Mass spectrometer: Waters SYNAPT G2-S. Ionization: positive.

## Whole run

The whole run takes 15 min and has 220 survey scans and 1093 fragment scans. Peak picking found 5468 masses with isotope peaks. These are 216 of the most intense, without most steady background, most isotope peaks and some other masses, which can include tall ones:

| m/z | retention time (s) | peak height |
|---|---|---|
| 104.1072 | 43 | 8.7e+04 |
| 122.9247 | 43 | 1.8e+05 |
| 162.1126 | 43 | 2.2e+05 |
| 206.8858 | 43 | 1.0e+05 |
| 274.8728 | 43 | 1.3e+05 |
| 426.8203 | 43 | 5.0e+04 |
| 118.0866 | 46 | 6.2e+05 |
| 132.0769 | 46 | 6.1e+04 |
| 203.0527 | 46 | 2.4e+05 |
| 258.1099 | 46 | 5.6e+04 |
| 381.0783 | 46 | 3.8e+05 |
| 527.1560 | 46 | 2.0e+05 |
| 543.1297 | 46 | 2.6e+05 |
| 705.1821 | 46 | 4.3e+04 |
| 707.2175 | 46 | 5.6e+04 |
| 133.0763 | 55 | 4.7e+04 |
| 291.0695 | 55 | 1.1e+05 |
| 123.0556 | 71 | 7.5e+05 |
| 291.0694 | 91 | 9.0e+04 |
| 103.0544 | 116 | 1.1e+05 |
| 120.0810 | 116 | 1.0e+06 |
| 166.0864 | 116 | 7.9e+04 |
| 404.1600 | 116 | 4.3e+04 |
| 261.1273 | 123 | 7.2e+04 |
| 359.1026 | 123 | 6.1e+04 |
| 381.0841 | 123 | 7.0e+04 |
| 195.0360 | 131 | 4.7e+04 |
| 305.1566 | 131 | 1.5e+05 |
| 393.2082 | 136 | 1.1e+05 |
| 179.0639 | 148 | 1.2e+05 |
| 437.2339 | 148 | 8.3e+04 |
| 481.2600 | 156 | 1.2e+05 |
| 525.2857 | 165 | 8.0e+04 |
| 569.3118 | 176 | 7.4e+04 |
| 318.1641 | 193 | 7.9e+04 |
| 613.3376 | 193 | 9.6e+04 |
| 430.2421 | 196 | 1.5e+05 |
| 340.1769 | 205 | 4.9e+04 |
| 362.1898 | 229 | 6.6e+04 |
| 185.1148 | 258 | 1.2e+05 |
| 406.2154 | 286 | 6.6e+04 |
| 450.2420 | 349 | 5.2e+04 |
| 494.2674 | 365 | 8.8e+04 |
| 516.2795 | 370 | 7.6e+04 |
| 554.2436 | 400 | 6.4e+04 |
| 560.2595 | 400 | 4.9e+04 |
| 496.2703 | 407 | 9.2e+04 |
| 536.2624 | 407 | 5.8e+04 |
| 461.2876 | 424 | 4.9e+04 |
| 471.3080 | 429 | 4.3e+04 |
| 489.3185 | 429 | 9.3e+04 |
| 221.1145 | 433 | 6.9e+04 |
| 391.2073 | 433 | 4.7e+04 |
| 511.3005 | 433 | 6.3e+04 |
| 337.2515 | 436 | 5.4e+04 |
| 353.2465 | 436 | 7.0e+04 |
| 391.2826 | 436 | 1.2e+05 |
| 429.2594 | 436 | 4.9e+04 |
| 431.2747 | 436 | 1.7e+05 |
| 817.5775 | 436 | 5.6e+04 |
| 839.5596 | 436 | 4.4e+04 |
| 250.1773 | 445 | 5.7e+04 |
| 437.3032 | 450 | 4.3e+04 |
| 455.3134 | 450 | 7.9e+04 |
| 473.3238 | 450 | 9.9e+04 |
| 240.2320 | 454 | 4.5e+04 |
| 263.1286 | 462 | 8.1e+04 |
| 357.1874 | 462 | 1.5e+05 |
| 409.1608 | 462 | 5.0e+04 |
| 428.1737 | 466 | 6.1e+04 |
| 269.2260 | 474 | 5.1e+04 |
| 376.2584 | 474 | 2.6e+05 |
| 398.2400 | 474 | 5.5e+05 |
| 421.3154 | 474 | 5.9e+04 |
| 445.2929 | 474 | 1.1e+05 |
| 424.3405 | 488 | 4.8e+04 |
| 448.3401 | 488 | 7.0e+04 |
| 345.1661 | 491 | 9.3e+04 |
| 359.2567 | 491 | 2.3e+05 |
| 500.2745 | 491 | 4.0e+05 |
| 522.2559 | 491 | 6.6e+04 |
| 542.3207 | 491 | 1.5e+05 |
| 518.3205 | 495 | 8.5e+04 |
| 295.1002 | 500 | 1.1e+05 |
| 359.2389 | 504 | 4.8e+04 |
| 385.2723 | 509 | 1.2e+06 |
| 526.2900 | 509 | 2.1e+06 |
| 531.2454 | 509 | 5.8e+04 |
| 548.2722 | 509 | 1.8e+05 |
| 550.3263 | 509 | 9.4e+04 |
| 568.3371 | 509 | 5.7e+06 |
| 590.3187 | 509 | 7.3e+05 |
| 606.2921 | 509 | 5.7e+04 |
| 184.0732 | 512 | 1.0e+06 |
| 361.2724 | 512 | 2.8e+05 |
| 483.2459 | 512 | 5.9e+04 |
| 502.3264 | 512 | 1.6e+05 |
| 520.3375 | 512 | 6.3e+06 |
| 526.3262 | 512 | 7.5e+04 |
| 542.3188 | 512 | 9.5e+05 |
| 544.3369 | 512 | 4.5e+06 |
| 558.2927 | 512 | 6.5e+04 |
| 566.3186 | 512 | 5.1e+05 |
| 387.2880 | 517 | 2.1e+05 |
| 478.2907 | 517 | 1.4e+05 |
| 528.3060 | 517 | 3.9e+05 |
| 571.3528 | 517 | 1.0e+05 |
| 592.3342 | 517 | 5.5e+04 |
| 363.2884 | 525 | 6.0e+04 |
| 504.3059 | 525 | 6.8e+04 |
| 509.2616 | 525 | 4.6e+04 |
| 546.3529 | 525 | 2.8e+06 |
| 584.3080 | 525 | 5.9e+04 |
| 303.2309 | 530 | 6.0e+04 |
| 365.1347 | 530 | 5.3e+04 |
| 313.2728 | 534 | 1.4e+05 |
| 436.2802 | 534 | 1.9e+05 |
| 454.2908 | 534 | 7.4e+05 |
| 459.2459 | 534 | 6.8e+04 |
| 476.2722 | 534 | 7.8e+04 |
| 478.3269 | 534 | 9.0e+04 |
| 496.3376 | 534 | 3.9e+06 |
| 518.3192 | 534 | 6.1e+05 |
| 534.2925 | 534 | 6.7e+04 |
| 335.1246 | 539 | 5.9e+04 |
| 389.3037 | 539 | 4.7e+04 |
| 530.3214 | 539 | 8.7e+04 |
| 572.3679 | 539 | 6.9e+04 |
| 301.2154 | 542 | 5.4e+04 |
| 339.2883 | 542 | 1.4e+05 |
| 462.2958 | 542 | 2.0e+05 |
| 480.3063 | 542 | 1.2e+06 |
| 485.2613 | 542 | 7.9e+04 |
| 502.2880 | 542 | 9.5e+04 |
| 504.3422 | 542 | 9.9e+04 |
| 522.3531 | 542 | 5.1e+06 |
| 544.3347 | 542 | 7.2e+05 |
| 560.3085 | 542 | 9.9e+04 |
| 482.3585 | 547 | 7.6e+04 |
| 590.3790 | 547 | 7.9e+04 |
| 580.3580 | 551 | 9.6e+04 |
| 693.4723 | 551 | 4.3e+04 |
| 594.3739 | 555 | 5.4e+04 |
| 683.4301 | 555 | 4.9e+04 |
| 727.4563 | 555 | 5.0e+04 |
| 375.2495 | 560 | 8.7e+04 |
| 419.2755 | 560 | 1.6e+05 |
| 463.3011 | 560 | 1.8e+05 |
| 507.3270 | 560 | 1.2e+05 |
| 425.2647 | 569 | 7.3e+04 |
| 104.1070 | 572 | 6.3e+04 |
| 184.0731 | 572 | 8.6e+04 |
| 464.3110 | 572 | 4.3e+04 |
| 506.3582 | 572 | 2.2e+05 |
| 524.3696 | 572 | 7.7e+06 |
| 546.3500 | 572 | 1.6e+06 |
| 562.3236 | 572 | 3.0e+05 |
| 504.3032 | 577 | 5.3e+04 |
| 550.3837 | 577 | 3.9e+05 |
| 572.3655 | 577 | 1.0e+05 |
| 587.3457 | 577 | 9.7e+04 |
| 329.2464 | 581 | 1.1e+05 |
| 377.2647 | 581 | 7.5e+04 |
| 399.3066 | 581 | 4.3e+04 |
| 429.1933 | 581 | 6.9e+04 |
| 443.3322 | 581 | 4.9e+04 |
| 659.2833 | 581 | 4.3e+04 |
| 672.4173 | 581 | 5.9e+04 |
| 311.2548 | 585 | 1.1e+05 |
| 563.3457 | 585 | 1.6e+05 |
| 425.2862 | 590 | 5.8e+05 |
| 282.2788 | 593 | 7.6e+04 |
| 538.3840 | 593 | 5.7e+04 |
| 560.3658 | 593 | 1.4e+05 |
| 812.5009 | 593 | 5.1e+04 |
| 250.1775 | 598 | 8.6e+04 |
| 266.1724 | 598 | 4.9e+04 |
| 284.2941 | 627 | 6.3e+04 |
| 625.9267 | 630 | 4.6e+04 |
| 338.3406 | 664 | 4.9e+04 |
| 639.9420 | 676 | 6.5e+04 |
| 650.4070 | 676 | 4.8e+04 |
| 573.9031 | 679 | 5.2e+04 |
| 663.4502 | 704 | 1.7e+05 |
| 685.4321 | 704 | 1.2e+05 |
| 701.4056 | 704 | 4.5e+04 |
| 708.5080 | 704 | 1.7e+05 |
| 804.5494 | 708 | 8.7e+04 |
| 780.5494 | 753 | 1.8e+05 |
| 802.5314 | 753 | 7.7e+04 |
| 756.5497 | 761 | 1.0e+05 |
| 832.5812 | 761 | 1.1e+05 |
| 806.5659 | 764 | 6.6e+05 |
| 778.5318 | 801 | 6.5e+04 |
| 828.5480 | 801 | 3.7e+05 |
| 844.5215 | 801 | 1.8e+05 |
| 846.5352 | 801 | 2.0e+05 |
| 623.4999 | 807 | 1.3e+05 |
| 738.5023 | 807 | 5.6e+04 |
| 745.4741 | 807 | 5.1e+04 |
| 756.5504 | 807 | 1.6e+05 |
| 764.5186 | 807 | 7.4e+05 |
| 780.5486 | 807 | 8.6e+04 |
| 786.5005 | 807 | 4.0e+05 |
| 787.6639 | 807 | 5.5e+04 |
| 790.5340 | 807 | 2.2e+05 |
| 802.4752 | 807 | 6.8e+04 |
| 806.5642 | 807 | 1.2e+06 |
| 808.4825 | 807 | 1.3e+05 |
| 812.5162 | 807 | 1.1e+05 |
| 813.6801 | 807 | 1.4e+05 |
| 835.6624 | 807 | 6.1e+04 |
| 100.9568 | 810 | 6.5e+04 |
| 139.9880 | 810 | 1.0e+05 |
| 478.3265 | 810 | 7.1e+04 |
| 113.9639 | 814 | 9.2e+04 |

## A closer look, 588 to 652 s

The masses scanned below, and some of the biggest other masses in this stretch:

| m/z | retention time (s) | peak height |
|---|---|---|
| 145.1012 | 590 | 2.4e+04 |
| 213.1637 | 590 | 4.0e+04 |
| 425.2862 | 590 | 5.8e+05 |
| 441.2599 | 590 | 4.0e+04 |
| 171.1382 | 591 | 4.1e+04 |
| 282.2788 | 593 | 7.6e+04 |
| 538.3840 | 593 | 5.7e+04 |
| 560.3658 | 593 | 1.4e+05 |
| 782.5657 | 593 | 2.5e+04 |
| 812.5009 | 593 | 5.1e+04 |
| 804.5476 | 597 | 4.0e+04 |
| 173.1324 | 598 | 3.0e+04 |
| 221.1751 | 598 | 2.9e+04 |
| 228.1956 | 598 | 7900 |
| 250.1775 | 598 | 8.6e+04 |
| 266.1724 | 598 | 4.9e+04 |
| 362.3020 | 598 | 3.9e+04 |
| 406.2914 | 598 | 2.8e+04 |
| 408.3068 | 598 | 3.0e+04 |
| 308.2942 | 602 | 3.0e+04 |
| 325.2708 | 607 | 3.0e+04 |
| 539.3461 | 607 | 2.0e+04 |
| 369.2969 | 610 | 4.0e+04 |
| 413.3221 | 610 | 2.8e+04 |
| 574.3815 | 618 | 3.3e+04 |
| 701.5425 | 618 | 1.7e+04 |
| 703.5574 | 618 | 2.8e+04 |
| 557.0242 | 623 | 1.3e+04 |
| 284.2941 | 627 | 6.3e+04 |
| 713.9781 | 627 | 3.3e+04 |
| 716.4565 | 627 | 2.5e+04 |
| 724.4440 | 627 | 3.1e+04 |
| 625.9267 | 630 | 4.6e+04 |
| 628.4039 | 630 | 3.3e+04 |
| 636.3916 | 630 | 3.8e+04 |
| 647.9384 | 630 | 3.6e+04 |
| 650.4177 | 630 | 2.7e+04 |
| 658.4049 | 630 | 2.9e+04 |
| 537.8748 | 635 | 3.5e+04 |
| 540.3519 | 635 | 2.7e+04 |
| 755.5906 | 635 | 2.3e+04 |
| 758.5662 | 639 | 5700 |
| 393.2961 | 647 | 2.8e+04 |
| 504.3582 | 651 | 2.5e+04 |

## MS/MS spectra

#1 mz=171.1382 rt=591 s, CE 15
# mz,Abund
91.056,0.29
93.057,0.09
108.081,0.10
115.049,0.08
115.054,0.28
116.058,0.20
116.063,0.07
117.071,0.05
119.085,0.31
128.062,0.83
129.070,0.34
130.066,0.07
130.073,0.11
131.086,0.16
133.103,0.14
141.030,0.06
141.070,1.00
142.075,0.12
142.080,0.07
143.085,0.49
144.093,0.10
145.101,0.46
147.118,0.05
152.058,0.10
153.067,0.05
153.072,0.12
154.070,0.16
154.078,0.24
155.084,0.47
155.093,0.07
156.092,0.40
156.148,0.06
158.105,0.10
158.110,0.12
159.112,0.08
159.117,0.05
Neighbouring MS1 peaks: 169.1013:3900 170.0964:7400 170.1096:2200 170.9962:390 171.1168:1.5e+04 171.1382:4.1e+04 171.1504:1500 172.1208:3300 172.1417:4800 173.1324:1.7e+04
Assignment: Best ion formula, uncertain: C10H19O2+. Some main peaks are unassigned, so the spectrum may be mixed.

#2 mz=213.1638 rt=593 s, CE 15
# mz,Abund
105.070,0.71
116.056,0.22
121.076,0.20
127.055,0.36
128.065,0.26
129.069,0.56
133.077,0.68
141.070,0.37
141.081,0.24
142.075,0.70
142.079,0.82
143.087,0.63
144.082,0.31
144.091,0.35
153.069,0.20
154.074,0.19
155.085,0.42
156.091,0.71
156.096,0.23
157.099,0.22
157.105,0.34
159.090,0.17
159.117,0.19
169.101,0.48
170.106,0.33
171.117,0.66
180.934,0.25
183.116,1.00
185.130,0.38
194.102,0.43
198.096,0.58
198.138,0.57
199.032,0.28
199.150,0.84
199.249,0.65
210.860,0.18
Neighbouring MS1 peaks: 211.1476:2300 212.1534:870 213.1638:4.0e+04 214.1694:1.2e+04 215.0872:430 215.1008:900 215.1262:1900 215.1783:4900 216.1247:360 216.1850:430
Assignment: Losses from the precursor: C3H6 to 171.117. No confident formula. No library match.

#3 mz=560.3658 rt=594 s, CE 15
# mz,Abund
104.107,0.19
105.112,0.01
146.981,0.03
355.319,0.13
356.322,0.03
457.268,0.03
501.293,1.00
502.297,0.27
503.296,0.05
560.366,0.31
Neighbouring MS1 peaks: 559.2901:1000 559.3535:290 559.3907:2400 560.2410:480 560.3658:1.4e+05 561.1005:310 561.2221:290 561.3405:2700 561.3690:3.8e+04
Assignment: Composition C27H56NNaO7P+; not identified further. A better scan would help confirm this.

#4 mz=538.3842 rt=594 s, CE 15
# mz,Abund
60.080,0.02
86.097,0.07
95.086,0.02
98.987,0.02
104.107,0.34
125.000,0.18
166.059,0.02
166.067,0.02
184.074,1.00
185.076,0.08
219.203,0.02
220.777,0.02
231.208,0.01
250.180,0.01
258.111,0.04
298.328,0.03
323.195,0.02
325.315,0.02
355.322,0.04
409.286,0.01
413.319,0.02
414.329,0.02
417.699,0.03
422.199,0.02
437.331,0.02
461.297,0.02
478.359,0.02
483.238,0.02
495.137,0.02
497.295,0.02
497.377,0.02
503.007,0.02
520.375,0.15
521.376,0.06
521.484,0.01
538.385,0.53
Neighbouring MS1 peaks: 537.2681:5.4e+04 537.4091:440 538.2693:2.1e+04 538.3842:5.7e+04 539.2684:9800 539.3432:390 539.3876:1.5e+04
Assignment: Level 3: LPC 19:0 | C27H56NO7P | [M+H]+.
Fragment ions: 86.097 = C5H12N+ | 104.107 = C5H14NO+ | 125.000 = C2H6O4P+ | 184.074 = C5H15NO4P+ | 355.322 = C22H43O3+ | 538.385 = precursor

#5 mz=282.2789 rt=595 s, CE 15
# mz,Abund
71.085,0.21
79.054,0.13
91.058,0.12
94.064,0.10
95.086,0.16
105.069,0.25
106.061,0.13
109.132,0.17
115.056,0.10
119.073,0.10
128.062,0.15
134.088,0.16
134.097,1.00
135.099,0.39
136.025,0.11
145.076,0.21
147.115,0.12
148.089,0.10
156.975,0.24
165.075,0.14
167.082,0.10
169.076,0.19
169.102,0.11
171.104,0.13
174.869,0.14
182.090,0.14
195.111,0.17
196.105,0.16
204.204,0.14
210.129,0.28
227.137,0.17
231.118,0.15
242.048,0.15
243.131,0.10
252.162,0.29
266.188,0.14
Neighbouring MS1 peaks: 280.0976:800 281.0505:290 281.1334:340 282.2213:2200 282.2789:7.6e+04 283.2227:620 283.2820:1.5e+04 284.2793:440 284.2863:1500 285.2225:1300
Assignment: Best ion formula, uncertain: C18H36NO+. A better scan would help confirm this. Some main peaks are unassigned, so the spectrum may be mixed.

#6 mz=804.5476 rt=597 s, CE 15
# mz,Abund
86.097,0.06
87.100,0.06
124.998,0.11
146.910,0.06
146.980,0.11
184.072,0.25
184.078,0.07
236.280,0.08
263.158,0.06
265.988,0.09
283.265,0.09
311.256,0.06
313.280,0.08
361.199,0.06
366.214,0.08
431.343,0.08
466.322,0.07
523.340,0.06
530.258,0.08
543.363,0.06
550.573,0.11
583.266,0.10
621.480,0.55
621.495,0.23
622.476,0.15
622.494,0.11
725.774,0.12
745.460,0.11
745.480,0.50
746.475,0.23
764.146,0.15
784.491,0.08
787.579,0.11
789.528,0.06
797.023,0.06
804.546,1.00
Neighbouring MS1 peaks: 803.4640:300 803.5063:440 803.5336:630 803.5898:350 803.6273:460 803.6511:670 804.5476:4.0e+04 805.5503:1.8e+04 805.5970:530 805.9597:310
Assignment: Losses from the precursor: C3H9N to 745.480. No confident formula. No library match.

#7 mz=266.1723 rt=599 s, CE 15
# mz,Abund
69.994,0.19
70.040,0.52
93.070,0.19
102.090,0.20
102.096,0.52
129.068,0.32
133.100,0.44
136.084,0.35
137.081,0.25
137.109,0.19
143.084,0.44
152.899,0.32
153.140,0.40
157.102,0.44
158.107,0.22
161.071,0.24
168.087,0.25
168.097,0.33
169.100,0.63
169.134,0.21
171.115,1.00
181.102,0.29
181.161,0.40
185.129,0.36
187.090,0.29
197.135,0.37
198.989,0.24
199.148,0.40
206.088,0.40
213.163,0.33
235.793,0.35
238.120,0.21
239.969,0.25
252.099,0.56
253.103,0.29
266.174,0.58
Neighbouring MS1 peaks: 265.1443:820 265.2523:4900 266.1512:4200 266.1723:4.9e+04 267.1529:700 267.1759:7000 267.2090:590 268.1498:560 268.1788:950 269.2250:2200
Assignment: No confident formula. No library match.

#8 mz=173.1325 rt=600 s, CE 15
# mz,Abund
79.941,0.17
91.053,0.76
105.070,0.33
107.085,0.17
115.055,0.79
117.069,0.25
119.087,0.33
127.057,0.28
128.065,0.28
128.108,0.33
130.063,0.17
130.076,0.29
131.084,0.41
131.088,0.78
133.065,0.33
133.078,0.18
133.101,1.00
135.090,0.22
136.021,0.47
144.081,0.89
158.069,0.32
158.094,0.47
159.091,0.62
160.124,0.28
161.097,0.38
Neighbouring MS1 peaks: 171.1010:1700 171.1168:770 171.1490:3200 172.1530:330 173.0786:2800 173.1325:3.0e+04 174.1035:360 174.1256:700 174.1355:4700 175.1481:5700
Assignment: Losses from the precursor: C5H8 to 105.070. No confident formula. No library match.

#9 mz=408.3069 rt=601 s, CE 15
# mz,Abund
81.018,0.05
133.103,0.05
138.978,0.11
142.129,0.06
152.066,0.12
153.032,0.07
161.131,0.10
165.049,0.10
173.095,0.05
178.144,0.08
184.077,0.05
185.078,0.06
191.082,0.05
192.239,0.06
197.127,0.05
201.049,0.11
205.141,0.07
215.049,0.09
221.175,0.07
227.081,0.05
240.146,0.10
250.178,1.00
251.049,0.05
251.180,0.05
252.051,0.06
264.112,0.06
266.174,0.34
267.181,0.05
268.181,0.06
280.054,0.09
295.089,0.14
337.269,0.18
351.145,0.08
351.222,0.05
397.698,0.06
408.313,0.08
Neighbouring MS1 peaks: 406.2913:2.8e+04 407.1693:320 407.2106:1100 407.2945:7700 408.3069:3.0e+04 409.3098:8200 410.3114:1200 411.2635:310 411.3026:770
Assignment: Formula candidates: C22H43NNaO4+ 0.09. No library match.

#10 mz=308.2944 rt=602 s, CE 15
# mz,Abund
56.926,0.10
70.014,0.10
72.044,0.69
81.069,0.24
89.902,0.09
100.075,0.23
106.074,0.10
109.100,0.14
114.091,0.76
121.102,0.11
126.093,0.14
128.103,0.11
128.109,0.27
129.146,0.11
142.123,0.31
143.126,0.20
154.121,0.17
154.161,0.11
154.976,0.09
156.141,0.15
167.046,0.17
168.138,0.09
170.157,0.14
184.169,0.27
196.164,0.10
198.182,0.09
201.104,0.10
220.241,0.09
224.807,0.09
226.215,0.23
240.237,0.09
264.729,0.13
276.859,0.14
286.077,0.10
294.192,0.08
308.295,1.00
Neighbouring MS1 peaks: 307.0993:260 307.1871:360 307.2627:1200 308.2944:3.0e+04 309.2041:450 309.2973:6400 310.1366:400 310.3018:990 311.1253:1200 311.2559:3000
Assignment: Composition C20H38NO+; not identified further. A better scan would help confirm this.

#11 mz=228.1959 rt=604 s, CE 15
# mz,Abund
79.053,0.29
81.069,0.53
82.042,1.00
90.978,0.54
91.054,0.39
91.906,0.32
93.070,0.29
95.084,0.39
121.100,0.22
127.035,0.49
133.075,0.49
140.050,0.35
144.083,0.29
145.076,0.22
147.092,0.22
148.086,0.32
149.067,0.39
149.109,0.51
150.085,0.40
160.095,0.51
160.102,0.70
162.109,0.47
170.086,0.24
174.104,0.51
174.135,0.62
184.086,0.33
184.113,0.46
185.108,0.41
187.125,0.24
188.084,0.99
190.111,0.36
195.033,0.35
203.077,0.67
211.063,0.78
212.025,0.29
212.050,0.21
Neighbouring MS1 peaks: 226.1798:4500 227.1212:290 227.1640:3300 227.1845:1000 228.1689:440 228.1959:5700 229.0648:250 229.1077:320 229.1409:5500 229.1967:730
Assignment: No confident formula. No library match.

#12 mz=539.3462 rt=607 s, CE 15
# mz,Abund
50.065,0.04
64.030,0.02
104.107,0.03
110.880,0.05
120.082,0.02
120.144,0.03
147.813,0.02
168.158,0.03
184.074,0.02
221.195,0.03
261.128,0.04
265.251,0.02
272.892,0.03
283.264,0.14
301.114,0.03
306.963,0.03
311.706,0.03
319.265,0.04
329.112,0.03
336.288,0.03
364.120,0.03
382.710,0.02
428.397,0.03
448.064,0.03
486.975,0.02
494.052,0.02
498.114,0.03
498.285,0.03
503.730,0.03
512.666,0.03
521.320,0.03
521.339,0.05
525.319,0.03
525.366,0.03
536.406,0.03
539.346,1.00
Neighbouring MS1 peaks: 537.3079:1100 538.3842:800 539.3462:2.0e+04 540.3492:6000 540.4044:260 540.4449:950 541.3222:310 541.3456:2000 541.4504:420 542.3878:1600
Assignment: Losses from the precursor: H2O to 521.339. No confident formula. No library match.

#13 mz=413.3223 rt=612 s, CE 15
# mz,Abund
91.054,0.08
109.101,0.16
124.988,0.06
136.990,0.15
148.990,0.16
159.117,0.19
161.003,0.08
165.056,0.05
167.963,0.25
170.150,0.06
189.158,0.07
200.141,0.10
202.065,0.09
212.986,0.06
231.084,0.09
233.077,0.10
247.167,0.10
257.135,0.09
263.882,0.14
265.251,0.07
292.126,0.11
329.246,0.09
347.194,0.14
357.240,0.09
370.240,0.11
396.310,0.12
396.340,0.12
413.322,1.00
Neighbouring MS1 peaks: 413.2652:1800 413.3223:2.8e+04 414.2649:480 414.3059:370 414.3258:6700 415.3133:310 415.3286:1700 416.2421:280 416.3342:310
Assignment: No confident formula. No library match.

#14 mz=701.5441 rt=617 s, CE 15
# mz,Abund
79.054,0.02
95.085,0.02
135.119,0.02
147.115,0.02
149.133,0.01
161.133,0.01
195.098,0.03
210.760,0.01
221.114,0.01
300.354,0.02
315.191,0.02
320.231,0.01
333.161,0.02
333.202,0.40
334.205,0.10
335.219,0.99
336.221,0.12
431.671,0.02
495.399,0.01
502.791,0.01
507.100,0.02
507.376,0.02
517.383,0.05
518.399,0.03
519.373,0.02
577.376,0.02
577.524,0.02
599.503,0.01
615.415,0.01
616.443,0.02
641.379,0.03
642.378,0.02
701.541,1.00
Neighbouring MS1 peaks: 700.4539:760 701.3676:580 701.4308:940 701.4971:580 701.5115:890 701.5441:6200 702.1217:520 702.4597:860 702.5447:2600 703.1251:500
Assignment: Formula candidates: C42H73N2O6+ 0.15. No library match. The spectrum may be mixed.

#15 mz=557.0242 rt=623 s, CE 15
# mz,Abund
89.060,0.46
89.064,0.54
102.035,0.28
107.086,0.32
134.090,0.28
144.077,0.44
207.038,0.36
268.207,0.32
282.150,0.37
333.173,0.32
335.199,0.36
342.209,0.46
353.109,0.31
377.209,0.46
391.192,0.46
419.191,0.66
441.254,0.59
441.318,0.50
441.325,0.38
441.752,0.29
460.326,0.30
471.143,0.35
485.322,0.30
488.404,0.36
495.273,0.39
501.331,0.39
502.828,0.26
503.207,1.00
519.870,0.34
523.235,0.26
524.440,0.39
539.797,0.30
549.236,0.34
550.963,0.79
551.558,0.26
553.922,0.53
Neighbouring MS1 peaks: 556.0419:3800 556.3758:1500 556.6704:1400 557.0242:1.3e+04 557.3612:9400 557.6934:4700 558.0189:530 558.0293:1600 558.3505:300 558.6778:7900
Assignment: No confident formula. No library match. The spectrum may be mixed.

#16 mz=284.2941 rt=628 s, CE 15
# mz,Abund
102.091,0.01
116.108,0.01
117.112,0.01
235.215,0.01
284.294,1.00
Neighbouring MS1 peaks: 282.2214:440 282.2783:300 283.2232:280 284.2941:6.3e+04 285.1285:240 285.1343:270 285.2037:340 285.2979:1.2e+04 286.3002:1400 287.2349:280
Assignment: Composition C18H38NO+; not identified further. Confidence 0.94.
Fragment ions: 102.091 = C5H12NO+ | 116.108 = C6H14NO+ | 284.294 = precursor
Structure candidates for C18H37NO [M+H]+, most likely first: 4-dodecyl-2,6-dimethylmorpholine, CCCCCCCCCCCCN1CC(C)OC(C)C1 0.12 | something else 0.88

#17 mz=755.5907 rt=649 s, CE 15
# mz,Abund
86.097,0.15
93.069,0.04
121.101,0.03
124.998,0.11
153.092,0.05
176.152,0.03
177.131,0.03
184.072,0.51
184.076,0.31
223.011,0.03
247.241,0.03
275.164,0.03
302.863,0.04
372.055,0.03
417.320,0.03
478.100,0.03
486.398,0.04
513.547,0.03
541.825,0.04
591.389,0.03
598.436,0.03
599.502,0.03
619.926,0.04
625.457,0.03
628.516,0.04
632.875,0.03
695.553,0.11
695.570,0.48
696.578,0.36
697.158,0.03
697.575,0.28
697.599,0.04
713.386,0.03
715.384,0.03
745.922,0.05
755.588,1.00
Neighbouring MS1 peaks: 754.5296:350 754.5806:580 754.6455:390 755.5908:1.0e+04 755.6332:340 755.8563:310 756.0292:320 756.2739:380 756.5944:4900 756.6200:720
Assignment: No confident formula. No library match.

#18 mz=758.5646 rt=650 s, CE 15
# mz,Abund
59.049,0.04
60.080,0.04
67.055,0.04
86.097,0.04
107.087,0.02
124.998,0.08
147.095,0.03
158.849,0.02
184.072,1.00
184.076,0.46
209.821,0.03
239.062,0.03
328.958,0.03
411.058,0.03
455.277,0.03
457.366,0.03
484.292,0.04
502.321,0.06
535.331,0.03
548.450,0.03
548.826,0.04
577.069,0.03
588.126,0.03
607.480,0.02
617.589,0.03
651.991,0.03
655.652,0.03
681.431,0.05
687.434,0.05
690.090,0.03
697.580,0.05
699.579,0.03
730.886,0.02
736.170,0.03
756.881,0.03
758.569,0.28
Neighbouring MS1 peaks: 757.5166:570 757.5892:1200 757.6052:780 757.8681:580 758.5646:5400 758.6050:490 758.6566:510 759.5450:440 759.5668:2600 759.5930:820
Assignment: Ion C42H81NO8P+, likely [M+H]+ of C42H80NO8P; structure open. Confidence 0.76. Likely class: Glycerophospholipids. The spectrum may be mixed.
Fragment ions: 86.097 = C5H12N+ | 184.076 = C12H10NO+ | 758.569 = precursor

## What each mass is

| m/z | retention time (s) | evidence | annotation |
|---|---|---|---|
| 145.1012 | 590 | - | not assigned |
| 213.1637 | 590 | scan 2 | not assigned |
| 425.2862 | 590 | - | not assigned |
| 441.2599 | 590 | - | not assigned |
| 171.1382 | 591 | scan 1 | tentatively C10H19O2+ (the spectrum may be mixed) |
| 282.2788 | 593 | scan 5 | tentatively C18H36NO+ (the spectrum may be mixed) |
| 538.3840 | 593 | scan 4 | LPC 19:0, C27H56NO7P [M+H]+ |
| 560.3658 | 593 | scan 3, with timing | probably [M+Na]+ of the molecule that gives 538.3840 (LPC 19:0) |
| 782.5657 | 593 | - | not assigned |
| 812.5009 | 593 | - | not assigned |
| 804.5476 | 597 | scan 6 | not assigned |
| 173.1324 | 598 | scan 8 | not assigned |
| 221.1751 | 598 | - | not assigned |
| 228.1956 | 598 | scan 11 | not assigned |
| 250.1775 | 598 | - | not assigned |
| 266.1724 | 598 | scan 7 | not assigned |
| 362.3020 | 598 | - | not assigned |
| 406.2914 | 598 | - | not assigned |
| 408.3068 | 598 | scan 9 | not assigned |
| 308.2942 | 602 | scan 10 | probably C20H38NO+ |
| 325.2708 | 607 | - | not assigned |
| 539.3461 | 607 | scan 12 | not assigned |
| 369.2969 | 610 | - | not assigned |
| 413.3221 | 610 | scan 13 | not assigned |
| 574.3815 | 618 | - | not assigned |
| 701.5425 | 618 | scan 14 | not assigned |
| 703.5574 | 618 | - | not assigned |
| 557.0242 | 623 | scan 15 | not assigned |
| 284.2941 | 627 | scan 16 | C18H38NO+ |
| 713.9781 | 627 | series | probably an ethoxylated polymer, one of a series with steps of C2H4O |
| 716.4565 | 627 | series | probably an ethoxylated polymer, one of a series with steps of C2H4O |
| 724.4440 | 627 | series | probably an ethoxylated polymer, one of a series with steps of C2H4O |
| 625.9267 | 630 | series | probably an ethoxylated polymer, one of a series with steps of C2H4O |
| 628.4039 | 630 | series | probably an ethoxylated polymer, one of a series with steps of C2H4O |
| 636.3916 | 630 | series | probably an ethoxylated polymer, one of a series with steps of C2H4O |
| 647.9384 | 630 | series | probably an ethoxylated polymer, one of a series with steps of C2H4O |
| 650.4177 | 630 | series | probably an ethoxylated polymer, one of a series with steps of C2H4O |
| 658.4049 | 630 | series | probably an ethoxylated polymer, one of a series with steps of C2H4O |
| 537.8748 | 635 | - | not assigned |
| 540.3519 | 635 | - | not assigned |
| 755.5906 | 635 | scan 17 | not assigned |
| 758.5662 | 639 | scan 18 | probably C42H80NO8P [M+H]+ (the spectrum may be mixed) |
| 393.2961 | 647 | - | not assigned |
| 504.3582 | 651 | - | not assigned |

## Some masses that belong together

- At 593 s, 2 masses probably come from one molecule, LPC 19:0 (C27H56NO7P): 538.3840 [M+H]+ and 560.3658 [M+Na]+.